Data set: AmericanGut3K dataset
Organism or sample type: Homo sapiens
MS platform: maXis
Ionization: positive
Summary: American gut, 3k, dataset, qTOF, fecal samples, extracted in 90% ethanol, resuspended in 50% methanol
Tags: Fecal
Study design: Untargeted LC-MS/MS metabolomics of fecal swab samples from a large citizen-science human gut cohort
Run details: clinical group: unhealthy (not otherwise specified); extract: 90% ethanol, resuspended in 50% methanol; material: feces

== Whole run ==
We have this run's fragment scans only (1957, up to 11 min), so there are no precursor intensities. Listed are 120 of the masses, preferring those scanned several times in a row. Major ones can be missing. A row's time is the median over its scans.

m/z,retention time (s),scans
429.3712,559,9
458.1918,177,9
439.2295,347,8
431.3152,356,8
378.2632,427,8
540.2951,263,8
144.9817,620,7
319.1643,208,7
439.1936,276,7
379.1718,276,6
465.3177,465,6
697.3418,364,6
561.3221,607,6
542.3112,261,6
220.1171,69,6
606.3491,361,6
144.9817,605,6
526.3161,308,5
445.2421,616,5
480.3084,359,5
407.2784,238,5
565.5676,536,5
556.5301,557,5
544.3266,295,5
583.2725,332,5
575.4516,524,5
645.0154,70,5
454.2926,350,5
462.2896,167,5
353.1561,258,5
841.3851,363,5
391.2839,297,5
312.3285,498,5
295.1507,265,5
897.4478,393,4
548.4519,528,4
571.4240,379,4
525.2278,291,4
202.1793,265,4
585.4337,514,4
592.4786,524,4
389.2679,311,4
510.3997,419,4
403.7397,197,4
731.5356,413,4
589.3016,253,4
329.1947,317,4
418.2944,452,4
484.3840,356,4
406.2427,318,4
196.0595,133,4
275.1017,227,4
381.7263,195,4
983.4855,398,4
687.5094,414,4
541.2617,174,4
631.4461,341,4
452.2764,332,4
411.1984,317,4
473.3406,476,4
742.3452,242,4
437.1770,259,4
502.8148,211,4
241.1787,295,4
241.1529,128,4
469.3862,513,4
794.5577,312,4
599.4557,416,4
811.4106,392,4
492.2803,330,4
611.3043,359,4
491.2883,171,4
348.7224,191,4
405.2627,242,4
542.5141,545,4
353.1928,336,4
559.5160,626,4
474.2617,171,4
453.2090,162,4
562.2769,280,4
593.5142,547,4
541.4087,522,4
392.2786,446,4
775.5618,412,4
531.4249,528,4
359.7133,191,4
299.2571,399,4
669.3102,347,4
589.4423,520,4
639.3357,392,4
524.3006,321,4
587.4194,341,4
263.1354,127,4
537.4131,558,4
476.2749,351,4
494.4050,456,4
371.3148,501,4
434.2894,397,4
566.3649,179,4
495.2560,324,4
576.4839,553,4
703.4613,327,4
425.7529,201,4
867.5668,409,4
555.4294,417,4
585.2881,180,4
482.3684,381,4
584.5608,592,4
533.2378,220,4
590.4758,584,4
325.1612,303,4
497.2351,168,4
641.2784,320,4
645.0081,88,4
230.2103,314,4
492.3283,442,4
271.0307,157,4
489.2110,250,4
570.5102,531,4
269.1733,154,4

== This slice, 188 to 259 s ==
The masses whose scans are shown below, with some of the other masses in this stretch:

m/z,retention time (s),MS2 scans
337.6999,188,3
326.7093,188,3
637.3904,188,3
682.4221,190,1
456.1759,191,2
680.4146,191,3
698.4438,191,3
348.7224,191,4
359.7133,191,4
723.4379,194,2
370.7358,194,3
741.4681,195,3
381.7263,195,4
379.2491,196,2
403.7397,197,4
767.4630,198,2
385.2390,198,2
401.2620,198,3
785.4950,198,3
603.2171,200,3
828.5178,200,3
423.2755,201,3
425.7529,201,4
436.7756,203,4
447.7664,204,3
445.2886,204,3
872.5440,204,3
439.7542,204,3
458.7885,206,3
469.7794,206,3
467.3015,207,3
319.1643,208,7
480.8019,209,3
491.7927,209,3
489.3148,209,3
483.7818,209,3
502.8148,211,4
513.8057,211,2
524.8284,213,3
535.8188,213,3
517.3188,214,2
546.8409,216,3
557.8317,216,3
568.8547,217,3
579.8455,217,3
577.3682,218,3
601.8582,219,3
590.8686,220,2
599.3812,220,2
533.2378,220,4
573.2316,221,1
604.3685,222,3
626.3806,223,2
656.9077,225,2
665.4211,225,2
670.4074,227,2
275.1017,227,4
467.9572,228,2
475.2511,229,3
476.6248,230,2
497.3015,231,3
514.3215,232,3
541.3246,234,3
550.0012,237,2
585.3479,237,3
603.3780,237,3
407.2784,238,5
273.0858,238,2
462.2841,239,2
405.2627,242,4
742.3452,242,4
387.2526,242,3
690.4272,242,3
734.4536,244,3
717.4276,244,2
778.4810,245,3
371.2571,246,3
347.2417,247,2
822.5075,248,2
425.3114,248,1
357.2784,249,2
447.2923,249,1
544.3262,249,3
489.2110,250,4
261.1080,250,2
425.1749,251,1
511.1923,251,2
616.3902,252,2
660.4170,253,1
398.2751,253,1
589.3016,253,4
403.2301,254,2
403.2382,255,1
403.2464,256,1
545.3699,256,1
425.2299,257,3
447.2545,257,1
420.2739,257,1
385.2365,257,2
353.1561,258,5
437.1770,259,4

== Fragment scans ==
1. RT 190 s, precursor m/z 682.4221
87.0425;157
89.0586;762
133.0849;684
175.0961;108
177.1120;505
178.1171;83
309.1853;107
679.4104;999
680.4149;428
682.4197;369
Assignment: Ion C29H64NO16+, likely [M+NH4]+ of C29H60O16; structure open. (p = 0.85). Class: Organooxygen compounds.
Assigned peaks: 87.0425 C4H7O2+ | 89.0586 C4H9O2+ | 133.0849 C6H13O3+ | 175.0961 C8H15O4+ | 177.1120 C8H17O4+ | 309.1853 C21H25O2+

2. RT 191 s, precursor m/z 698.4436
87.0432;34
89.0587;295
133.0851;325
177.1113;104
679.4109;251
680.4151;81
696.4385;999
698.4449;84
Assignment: [M+NH4]+ of C30H62O16; best candidate, uncertain: HO-PEG15-OH, OCCOCCOCCOCCOCCOCCOCCOCCOCCOCCOCCOCCOCCOCCOCCO. The selected precursor is its M+2 isotope peak. (p = 0.65)

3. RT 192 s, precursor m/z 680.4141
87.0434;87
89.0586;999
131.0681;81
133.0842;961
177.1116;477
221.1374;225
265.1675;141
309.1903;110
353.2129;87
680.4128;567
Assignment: Small ions: 89.0586 C4H9O2+, 87.0434 C4H7O2+. Possible markers: 89.0586 (polyethylene glycol unit).

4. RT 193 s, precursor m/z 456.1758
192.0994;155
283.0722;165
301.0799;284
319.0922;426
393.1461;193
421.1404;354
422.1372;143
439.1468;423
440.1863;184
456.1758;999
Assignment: Ion C23H26N3O7+, likely [M+H]+ of C23H25N3O7; structure open. This scan alone may not settle the call. (p = 0.75).
Assigned peaks: 192.0994 C11H14NO2+ | 283.0722 C20H11O2+ | 301.0799 C15H13N2O5+ | 421.1404 C23H21N2O6+ loss of H2O + NH3 | 439.1468 C23H23N2O7+ loss of NH3 | 456.1758 precursor
Candidates for C23H25N3O7 [M+H]+, with the chance of each: CN(C)c1ccc(O)c2c(O)c3c(cc12)CC1C(N(C)C)C(=O)C(C(N)=O)=C(O)C1(O)C3=O (0.28) | NC(=O)C1=C(O)C2=C(O)C3=C(O)c4c(O)ccc(N5CCOCC5)c4CC3CC2C(N)C1=O (0.08) | perquinoline B, NC1(Cc2ccccc2)c2c(O)cc(O)cc2C(C(=O)NCCC(=O)O)N2C(=O)CCC21O (0.04) | CN(C)c1ccc(O)c2c(O)c3c(cc12)CC1C(N(C)C)C(O)=C(C(N)=O)C(=O)C1(O)C3=O (0.04) | NC(=O)C1=C(O)C2(O)C(=O)C3=C(O)c4c(O)ccc(N5CCCC5)c4CC3CC2C(N)C1=O (0.03) | something else (0.53)

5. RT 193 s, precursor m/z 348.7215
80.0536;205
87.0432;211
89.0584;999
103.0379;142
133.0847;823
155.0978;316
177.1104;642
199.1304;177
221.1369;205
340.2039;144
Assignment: Small ions: 103.0379 C4H7O3+, 89.0584 C4H9O2+, 87.0432 C4H7O2+. Possible markers: 89.0584 (polyethylene glycol unit).

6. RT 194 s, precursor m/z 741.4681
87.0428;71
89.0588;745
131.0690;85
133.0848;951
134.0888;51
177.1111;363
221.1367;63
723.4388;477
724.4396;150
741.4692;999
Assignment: Small ions: 89.0588 C4H9O2+, 87.0428 C4H7O2+. Possible markers: 89.0588 (polyethylene glycol unit).

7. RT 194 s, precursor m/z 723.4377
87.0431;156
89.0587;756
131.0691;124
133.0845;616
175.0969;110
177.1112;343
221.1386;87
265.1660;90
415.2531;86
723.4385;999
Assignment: [M+H]+ of C32H66O17; best candidate, uncertain: HO-PEG16-OH, OCCOCCOCCOCCOCCOCCOCCOCCOCCOCCOCCOCCOCCOCCOCCOCCO. (p = 0.68). Class: Organooxygen compounds.
Assigned peaks: 87.0431 C4H7O2+ | 89.0587 C4H9O2+ | 131.0691 C6H11O3+ | 133.0845 C6H13O3+ | 175.0969 C8H15O4+ | 177.1112 C8H17O4+ | 221.1386 C10H21O5+ | 415.2531 C18H39O10+ | 723.4385 precursor
Candidates for C32H66O17 [M+H]+, with the chance of each: HO-PEG16-OH, OCCOCCOCCOCCOCCOCCOCCOCCOCCOCCOCCOCCOCCOCCOCCOCCO (0.68) | something else (0.32)

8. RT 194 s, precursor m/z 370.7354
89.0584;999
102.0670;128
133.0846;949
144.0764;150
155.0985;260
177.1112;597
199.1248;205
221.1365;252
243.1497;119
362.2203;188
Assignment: Small ions: 89.0584 C4H9O2+. Possible markers: 89.0584 (polyethylene glycol unit).

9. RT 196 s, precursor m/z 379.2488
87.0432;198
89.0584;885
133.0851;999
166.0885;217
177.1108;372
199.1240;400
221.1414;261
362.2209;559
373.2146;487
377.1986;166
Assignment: Ion formula probably C22H35O5+. This scan alone may not settle the call.

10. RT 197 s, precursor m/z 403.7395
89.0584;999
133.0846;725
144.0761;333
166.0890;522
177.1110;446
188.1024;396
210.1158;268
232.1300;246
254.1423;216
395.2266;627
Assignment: Small ions: 89.0584 C4H9O2+. Possible markers: 89.0584 (polyethylene glycol unit).

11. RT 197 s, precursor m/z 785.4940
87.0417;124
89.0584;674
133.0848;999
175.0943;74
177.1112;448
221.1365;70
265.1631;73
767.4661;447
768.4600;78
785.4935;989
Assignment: [M+NH4]+ of C34H70O18; best candidate, uncertain: HO-PEG17-OH, OCCOCCOCCOCCOCCOCCOCCOCCOCCOCCOCCOCCOCCOCCOCCOCCOCCO. The selected precursor is its M+1 isotope peak. (p = 0.58)

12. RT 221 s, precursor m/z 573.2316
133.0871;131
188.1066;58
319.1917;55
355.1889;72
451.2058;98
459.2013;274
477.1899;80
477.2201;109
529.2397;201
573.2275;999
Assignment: Losses from the precursor: CO2 to 529.2397.

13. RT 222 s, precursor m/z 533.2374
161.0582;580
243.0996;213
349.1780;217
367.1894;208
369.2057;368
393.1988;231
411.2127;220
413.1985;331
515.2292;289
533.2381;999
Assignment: Ion C28H37O10+, likely [M+H]+ of C28H36O10; structure open. (p = 0.94).
Assigned peaks: 161.0582 C10H9O2+ | 243.0996 C15H15O3+ | 349.1780 C23H25O3+ | 367.1894 C23H27O4+ | 369.2057 C23H29O4+ | 411.2127 C25H31O5+ | 533.2381 precursor
Candidates for C28H36O10 [M+H]+, with the chance of each: Nomilinic acid, CC(=O)OC(CC(=O)O)C1(C)C(C(C)(C)O)CC(=O)C2(C)C1CCC1(C)C(c3ccoc3)OC(=O)C3OC312 (0.28) | CC(=O)OC(C)(C)C1C(=O)CC2(C)C(CCC3(C)C(c4ccoc4)OC(=O)C4OC432)C1(C)C(O)CC(=O)O (0.07) | something else (0.65)

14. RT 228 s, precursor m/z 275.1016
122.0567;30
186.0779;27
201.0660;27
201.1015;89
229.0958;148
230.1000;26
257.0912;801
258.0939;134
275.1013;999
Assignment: Ion C14H15N2O4+, likely [M+H]+ of C14H14N2O4; structure open. (p = 0.96). Class: Pyridines and derivatives.
Assigned peaks: 201.1015 C12H13N2O+ loss of C2H2O3 | 229.0958 C13H13N2O2+ loss of CH2O2 | 257.0912 C14H13N2O3+ loss of H2O | 275.1013 precursor

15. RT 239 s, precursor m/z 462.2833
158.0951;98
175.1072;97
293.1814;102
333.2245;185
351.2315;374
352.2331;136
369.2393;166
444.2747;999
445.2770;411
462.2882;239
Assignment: Composition C26H40NO6+; not identified further. (p = 0.99). Class: Steroids and steroid derivatives.
Assigned peaks: 158.0951 C11H12N+ | 333.2245 C17H33O6+ | 351.2315 C24H31O2+ | 369.2393 C24H33O3+ loss of C2H7NO3 | 444.2747 C26H38NO5+ loss of H2O

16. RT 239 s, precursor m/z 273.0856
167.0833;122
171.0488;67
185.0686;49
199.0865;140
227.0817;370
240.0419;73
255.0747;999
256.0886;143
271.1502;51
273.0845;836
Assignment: Ion C14H13N2O4+, likely [M+H]+ of C14H12N2O4; structure open. (p = 0.89).
Assigned peaks: 167.0833 C13H11+ | 185.0686 C11H9N2O+ loss of C3H4O3 | 199.0865 C12H11N2O+ loss of C2H2O3 | 227.0817 C13H11N2O2+ loss of CH2O2 | 255.0747 C14H11N2O3+ loss of H2O | 273.0845 precursor
Candidates for C14H12N2O4 [M+H]+, with the chance of each: Nc1ccc(-c2ccc(N)c(C(=O)O)c2)cc1C(=O)O (0.16) | 2-amino-1,9-bis(hydroxymethyl)phenoxazin-3-one, Nc1c(CO)c2nc3c(CO)cccc3oc-2cc1=O (0.09) | something else (0.75)

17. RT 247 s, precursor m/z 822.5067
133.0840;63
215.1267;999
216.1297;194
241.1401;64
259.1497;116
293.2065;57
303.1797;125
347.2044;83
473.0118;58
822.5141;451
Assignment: Ion C37H76NO18+, likely [M+NH4]+ of C37H72O18; structure open. This scan alone may not settle the call. (p = 0.83).
Assigned peaks: 133.0840 C6H13O3+ | 215.1267 C11H19O4+ | 241.1401 C13H21O4+ | 303.1797 C15H27O6+ | 347.2044 C17H31O7+
Candidates for C37H72O18 [M+NH4]+, with the chance of each: O=C(O)CCCCCCCC(=O)OCCOCCOCCOCCOCCOCCOCCOCCOCCOCCOCCOCCOCCOCCO (in silico) (0.14) | something else (0.86)

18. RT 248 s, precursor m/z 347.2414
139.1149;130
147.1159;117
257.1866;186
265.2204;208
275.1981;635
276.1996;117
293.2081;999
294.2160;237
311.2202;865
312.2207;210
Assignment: Ion C18H35O6+, likely [M+H]+ of C18H34O6; structure open. This scan alone may not settle the call. (p = 0.77).
Assigned peaks: 147.1159 C11H15+ | 257.1866 C18H25O+ | 275.1981 C18H27O2+ | 293.2081 C18H29O3+ loss of 3 H2O | 311.2202 C18H31O4+ loss of 2 H2O
Candidates for C18H34O6 [M+H]+, with the chance of each: Phloionic acid, O=C(O)CCCCCCCC(O)C(O)CCCCCCCC(=O)O (0.31) | CCCCCC(O)C(O)C1OC1C(O)CCCCCCCC(=O)O (0.03) | something else (0.66)

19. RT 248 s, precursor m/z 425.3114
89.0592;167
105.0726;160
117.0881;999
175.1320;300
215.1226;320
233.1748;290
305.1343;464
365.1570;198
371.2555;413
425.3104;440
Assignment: Ion formula probably C21H45O8+.

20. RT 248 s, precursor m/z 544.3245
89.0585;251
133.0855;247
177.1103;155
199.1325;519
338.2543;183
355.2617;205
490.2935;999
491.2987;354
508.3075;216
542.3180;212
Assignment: Losses from the precursor: 3 H2O to 490.2935. Small ions: 89.0585 C4H9O2+. Possible markers: 89.0585 (polyethylene glycol unit).

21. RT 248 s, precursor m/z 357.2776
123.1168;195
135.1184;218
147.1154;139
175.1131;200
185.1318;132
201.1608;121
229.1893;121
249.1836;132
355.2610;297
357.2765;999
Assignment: Ion formula probably C24H37O2+.

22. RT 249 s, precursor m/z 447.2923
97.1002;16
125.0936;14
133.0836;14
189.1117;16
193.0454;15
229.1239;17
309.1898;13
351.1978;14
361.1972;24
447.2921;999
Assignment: Ion formula probably C21H44NaO8+. Another ion of the same compound would help confirm this.

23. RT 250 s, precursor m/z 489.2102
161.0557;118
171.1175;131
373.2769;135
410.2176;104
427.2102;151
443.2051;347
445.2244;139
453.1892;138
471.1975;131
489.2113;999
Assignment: Composition C26H33O9+; not identified further.

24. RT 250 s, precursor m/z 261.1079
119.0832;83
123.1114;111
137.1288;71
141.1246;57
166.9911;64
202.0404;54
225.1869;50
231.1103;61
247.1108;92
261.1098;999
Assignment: Composition C13H18NaO4+; not identified further. Another ion of the same compound would help confirm this.

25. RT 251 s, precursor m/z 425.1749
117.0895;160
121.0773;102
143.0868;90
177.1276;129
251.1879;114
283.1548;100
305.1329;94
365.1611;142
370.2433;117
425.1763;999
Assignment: Ion formula probably C19H30NaO9+. Another ion of the same compound would help confirm this.

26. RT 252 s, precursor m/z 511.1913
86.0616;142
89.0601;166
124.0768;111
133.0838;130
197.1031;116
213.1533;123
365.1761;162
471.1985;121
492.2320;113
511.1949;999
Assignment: Ion formula probably C26H32NaO9+. Another ion of the same compound would help confirm this.

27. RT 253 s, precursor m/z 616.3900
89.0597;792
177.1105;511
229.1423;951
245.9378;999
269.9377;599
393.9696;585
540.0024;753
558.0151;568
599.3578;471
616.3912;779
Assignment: Ion formula probably C28H58NO13+. This scan alone may not settle the call. Some main peaks are unassigned, so the spectrum may be mixed.

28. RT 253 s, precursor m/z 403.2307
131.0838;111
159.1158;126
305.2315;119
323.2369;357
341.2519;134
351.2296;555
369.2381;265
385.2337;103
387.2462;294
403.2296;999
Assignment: Ion formula probably C24H35O3S+. This scan alone may not settle the call.

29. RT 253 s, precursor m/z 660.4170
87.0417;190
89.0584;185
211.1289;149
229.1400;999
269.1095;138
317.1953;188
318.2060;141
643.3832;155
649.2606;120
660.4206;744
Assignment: Small ions: 89.0584 C4H9O2+. Possible markers: 89.0584 (polyethylene glycol unit).

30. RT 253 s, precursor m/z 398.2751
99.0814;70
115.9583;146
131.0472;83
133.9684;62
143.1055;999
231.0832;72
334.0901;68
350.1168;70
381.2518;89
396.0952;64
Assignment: Ion formula probably C18H40NO8+. This scan alone may not settle the call. (p = 0.80).
Assigned peaks: 131.0472 C9H7O+ | 143.1055 C8H15O2+

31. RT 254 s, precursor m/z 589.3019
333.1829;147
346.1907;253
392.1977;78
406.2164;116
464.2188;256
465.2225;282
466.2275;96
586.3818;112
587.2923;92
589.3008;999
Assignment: Ion C33H41N4O6+, likely [M+H]+ of C33H40N4O6; structure open. (p = 0.70). Class: Tetrapyrroles and derivatives. This scan alone may not settle the call.
Assigned peaks: 333.1829 C23H25O2+ | 346.1907 C22H24N3O+ | 406.2164 C29H28NO+ | 465.2225 C28H33O6+ | 589.3008 precursor

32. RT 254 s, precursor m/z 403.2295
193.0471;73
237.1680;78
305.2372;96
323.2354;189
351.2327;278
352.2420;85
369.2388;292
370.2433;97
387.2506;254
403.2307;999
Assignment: Ion formula probably C24H35O3S+. This scan alone may not settle the call.

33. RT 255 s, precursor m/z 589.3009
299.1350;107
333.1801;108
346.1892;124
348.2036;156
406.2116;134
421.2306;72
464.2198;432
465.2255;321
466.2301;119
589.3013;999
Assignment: Ion C33H41N4O6+, likely [M+H]+ of C33H40N4O6; structure open. (p = 0.71). Class: Tetrapyrroles and derivatives.
Assigned peaks: 333.1801 C18H25N2O4+ | 346.1892 C22H24N3O+ | 348.2036 C22H26N3O+ | 421.2306 C22H33N2O6+ | 464.2198 C31H30NO3+ | 465.2255 C28H33O6+ | 589.3013 precursor
Candidates for C33H40N4O6 [M+H]+, with the chance of each: CC=C1C(=CC2=NC(=Cc3[nH]c(CC4NC(=O)C(CC)=C4C)c(C)c3CCC(=O)O)C(CCC(=O)O)=C2C)NC(=O)C1C (in silico) (0.10) | something else (0.90)

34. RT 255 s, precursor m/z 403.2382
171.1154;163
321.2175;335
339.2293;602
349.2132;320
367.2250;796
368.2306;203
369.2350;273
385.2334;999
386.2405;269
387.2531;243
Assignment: Not annotated.

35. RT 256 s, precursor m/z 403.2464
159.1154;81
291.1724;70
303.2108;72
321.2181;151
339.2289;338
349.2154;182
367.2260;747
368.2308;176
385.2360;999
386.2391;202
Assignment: C24H34O5, [M+H]+: Dehydrocholic acid or an isomer (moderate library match). CC(CCC(=O)O)C1CCC2C3C(=O)CC4CC(=O)CCC4(C)C3CC(=O)C12C. Class: Lipids and lipid-like molecules > Steroids and steroid derivatives.
Assigned peaks: 159.1154 C12H15+ | 291.1724 C21H23O+ | 303.2108 C23H27+ | 321.2181 C23H29O+ | 339.2289 C23H31O2+ loss of CH2O2 + H2O | 349.2154 C24H29O2+ loss of 3 H2O | 367.2260 C24H31O3+ loss of 2 H2O | 385.2360 C24H33O4+ loss of H2O

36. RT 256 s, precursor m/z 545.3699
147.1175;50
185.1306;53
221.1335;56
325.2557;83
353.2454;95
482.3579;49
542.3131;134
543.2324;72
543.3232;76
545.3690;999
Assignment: Ion formula probably C29H53O9+. This scan alone may not settle the call.

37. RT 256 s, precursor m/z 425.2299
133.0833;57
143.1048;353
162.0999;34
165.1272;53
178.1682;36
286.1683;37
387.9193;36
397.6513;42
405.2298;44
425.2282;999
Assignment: Appears at about the same time as scan 35, and together they fit one molecule, C24H34O5, as [M+H]+ there and [M+Na]+ here. From this scan alone: Ion formula probably C26H33O5+. This scan alone may not settle the call. (p = 0.79).
Assigned peaks: 143.1048 C8H15O2+ | 165.1272 C11H17O+ | 425.2282 precursor

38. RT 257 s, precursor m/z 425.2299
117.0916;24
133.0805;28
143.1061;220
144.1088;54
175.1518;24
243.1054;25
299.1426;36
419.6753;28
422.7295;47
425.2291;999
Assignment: Elutes with scan 35, and the two masses fit one molecule, C24H34O5, as [M+H]+ there and [M+Na]+ here. Without that clue: Ion formula probably C26H33O5+. This scan alone may not settle the call. (p = 0.79).
Assigned peaks: 117.0916 C6H13O2+ | 143.1061 C8H15O2+ | 425.2291 precursor

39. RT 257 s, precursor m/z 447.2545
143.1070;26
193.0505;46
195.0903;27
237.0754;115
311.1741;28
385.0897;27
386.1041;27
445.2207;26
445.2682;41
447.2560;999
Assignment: Ion formula probably C20H40NaO9+. Another ion of the same compound would help confirm this.

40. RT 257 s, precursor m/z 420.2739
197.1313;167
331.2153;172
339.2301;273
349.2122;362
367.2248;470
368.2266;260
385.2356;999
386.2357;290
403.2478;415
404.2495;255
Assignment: Comes out with scan 35, and together they fit one molecule, C24H34O5, as [M+H]+ there and [M+NH4]+ here. Dehydrocholic acid, CC(CCC(=O)O)C1CCC2C3C(=O)CC4CC(=O)CCC4(C)C3CC(=O)C12C or a close isomer (C24H34O5, [M+NH4]+). (p = 0.93). Class: Steroids and steroid derivatives.
Assigned peaks: 197.1313 C15H17+ | 339.2301 C23H31O2+ | 349.2122 C24H29O2+ | 367.2248 C24H31O3+ loss of 2 H2O + NH3 | 385.2356 C24H33O4+ loss of H2O + NH3 | 403.2478 C24H35O5+ loss of NH3
Candidates for C24H34O5 [M+NH4]+, with the chance of each: Dehydrocholic acid, CC(CCC(=O)O)C1CCC2C3C(=O)CC4CC(=O)CCC4(C)C3CC(=O)C12C (0.44) | CC(CCC(=O)O)C1CCC2C3CC(=O)C4CC(=O)CCC4(C)C3CC(=O)C12C (0.22) | CC12C(=O)CC3C(C(=O)CC4(C)CC(=O)CCC34C)C1CCC2CCCC(=O)O (0.08) | 3,12,15-Trioxo-5beta-cholan-24-oic Acid, CC(CCC(=O)O)C1CC(=O)C2C3CCC4CC(=O)CCC4(C)C3CC(=O)C12C (0.07) | something else (0.19)

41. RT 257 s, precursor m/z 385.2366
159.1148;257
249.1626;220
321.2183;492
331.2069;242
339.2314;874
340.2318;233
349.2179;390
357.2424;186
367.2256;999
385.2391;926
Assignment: Elutes with scan 40, and together they fit one molecule, C24H34O5, as [M+NH4]+ there and [M+H-H2O]+ here. Without that clue: Losses from the precursor: H2O to 367.2256, CO to 357.2424, CH2O2 to 339.2314, CH2O2 + H2O to 321.2183.

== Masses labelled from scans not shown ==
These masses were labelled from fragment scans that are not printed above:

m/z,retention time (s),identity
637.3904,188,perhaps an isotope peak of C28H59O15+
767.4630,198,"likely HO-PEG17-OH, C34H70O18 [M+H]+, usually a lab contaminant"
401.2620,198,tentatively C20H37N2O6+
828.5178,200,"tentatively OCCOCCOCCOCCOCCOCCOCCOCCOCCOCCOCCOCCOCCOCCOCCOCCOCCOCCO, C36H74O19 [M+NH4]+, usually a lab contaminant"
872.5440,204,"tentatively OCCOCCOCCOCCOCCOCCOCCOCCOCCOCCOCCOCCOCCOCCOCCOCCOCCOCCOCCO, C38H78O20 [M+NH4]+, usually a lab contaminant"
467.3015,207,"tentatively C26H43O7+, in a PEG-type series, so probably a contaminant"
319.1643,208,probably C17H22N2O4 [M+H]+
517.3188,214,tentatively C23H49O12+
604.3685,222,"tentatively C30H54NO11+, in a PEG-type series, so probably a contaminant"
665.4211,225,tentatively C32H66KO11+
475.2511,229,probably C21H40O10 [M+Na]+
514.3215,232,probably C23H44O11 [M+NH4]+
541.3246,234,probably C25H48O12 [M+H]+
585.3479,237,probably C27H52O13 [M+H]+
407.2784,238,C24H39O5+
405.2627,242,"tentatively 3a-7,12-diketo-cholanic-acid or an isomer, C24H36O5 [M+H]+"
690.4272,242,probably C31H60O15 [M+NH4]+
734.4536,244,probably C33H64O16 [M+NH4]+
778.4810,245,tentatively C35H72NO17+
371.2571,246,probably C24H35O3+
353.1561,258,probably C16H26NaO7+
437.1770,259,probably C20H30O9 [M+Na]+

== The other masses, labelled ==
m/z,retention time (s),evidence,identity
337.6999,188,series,"likely an ethoxylated polymer, in a series 44.026 Da apart in neutral mass"
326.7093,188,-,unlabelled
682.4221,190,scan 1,probably C29H60O16 [M+NH4]+
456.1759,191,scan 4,probably C23H25N3O7 [M+H]+
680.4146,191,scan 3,unlabelled
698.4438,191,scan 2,perhaps an isotope peak of C30H66NO16+
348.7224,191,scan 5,unlabelled
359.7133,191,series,"likely an ethoxylated polymer, in a series 44.026 Da apart in neutral mass"
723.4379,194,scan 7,"tentatively HO-PEG16-OH, C32H66O17 [M+H]+, usually a lab contaminant"
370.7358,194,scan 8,unlabelled
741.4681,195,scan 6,unlabelled
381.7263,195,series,"likely an ethoxylated polymer, in a series 44.026 Da apart in neutral mass"
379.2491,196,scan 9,"tentatively C22H35O5+, in a PEG-type series, so probably a contaminant"
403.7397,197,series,"likely an ethoxylated polymer, in a series 44.026 Da apart in neutral mass"
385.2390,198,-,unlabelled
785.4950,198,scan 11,perhaps an isotope peak of C34H74NO18+
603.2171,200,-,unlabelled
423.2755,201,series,"likely an ethoxylated polymer, in a series 44.026 Da apart in neutral mass"
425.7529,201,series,"likely an ethoxylated polymer, in a series 44.026 Da apart in neutral mass"
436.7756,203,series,"likely an ethoxylated polymer, in a series 44.026 Da apart in neutral mass"
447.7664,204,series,"likely an ethoxylated polymer, in a series 44.026 Da apart in neutral mass"
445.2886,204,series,"likely an ethoxylated polymer, in a series 44.026 Da apart in neutral mass"
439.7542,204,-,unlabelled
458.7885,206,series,"likely an ethoxylated polymer, in a series 44.026 Da apart in neutral mass"
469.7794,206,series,"likely an ethoxylated polymer, in a series 44.026 Da apart in neutral mass"
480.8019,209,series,"likely an ethoxylated polymer, in a series 44.026 Da apart in neutral mass"
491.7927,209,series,"likely an ethoxylated polymer, in a series 44.026 Da apart in neutral mass"
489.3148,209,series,"likely an ethoxylated polymer, in a series 44.026 Da apart in neutral mass"
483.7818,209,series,"likely an ethoxylated polymer, in a series 44.026 Da apart in neutral mass"
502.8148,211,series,"likely an ethoxylated polymer, in a series 44.026 Da apart in neutral mass"
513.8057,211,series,"likely an ethoxylated polymer, in a series 44.026 Da apart in neutral mass"
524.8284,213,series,"likely an ethoxylated polymer, in a series 44.026 Da apart in neutral mass"
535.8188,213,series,"likely an ethoxylated polymer, in a series 44.026 Da apart in neutral mass"
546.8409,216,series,"likely an ethoxylated polymer, in a series 44.026 Da apart in neutral mass"
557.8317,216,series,"likely an ethoxylated polymer, in a series 44.026 Da apart in neutral mass"
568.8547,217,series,"likely an ethoxylated polymer, in a series 44.026 Da apart in neutral mass"
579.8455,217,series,"likely an ethoxylated polymer, in a series 44.026 Da apart in neutral mass"
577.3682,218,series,"likely an ethoxylated polymer, in a series 44.026 Da apart in neutral mass"
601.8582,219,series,"likely an ethoxylated polymer, in a series 44.026 Da apart in neutral mass"
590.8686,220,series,"likely an ethoxylated polymer, in a series 44.026 Da apart in neutral mass"
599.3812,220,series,"likely an ethoxylated polymer, in a series 44.026 Da apart in neutral mass"
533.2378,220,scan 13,probably C28H36O10 [M+H]+
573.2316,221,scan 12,unlabelled
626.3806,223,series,"likely an ethoxylated polymer, in a series 44.026 Da apart in neutral mass"
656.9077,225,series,"likely an ethoxylated polymer, in a series 44.026 Da apart in neutral mass"
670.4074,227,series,"likely an ethoxylated polymer, in a series 44.026 Da apart in neutral mass"
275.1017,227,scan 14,probably C14H14N2O4 [M+H]+
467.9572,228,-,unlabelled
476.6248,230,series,"likely an ethoxylated polymer, in a series 44.026 Da apart in neutral mass"
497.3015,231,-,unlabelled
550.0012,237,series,"likely an ethoxylated polymer, in a series 44.026 Da apart in neutral mass"
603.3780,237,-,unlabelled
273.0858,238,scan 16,probably C14H12N2O4 [M+H]+
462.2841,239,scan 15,C26H40NO6+
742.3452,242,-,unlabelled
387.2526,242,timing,"probably [M+H-H2O]+ of the molecule that gives 405.2627 (tentatively 3a-7,12-diketo-cholanic-acid or an isomer)"
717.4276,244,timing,probably [M+H]+ of the molecule that gives 734.4536 (C33H64O16)
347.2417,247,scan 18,probably C18H34O6 [M+H]+
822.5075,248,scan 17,probably C37H72O18 [M+NH4]+
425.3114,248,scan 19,tentatively C21H45O8+
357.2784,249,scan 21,tentatively C24H37O2+
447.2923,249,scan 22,tentatively C21H44NaO8+
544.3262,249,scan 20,unlabelled
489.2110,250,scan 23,probably C26H33O9+
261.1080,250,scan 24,probably C13H18NaO4+
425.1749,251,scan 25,tentatively C19H30NaO9+
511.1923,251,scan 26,tentatively C26H32NaO9+
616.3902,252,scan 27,tentatively C28H58NO13+ (the spectrum may be mixed)
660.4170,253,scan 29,unlabelled
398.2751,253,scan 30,tentatively C18H40NO8+
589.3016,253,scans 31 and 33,probably C33H40N4O6 [M+H]+
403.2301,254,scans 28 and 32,tentatively C24H35O3S+
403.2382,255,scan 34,unlabelled
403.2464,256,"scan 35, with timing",probably [M+H]+ of the molecule that gives 420.2739 (Dehydrocholic acid or an isomer)
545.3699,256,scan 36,tentatively C29H53O9+
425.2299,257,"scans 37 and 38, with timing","tentatively C26H33O5+, though it may just be [M+Na]+ of the molecule that gives 420.2739 (Dehydrocholic acid or an isomer)"
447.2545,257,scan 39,tentatively C20H40NaO9+
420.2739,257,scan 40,"Dehydrocholic acid or an isomer, C24H34O5 [M+NH4]+"
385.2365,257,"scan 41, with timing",probably [M+H-H2O]+ of the molecule that gives 420.2739 (Dehydrocholic acid or an isomer)

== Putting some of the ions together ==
- At 242 s, 2 masses probably come from one molecule, tentatively 3a-7,12-diketo-cholanic-acid or an isomer (C24H36O5): 405.2627 [M+H]+ and 387.2526 [M+H-H2O]+.
- At 244 s, 2 masses probably come from one molecule, C33H64O16: 734.4536 [M+NH4]+ and 717.4276 [M+H]+.
- At 257 s, 3 masses probably come from one molecule, Dehydrocholic acid or an isomer (C24H34O5): 420.2739 [M+NH4]+, 403.2464 [M+H]+ and 385.2365 [M+H-H2O]+.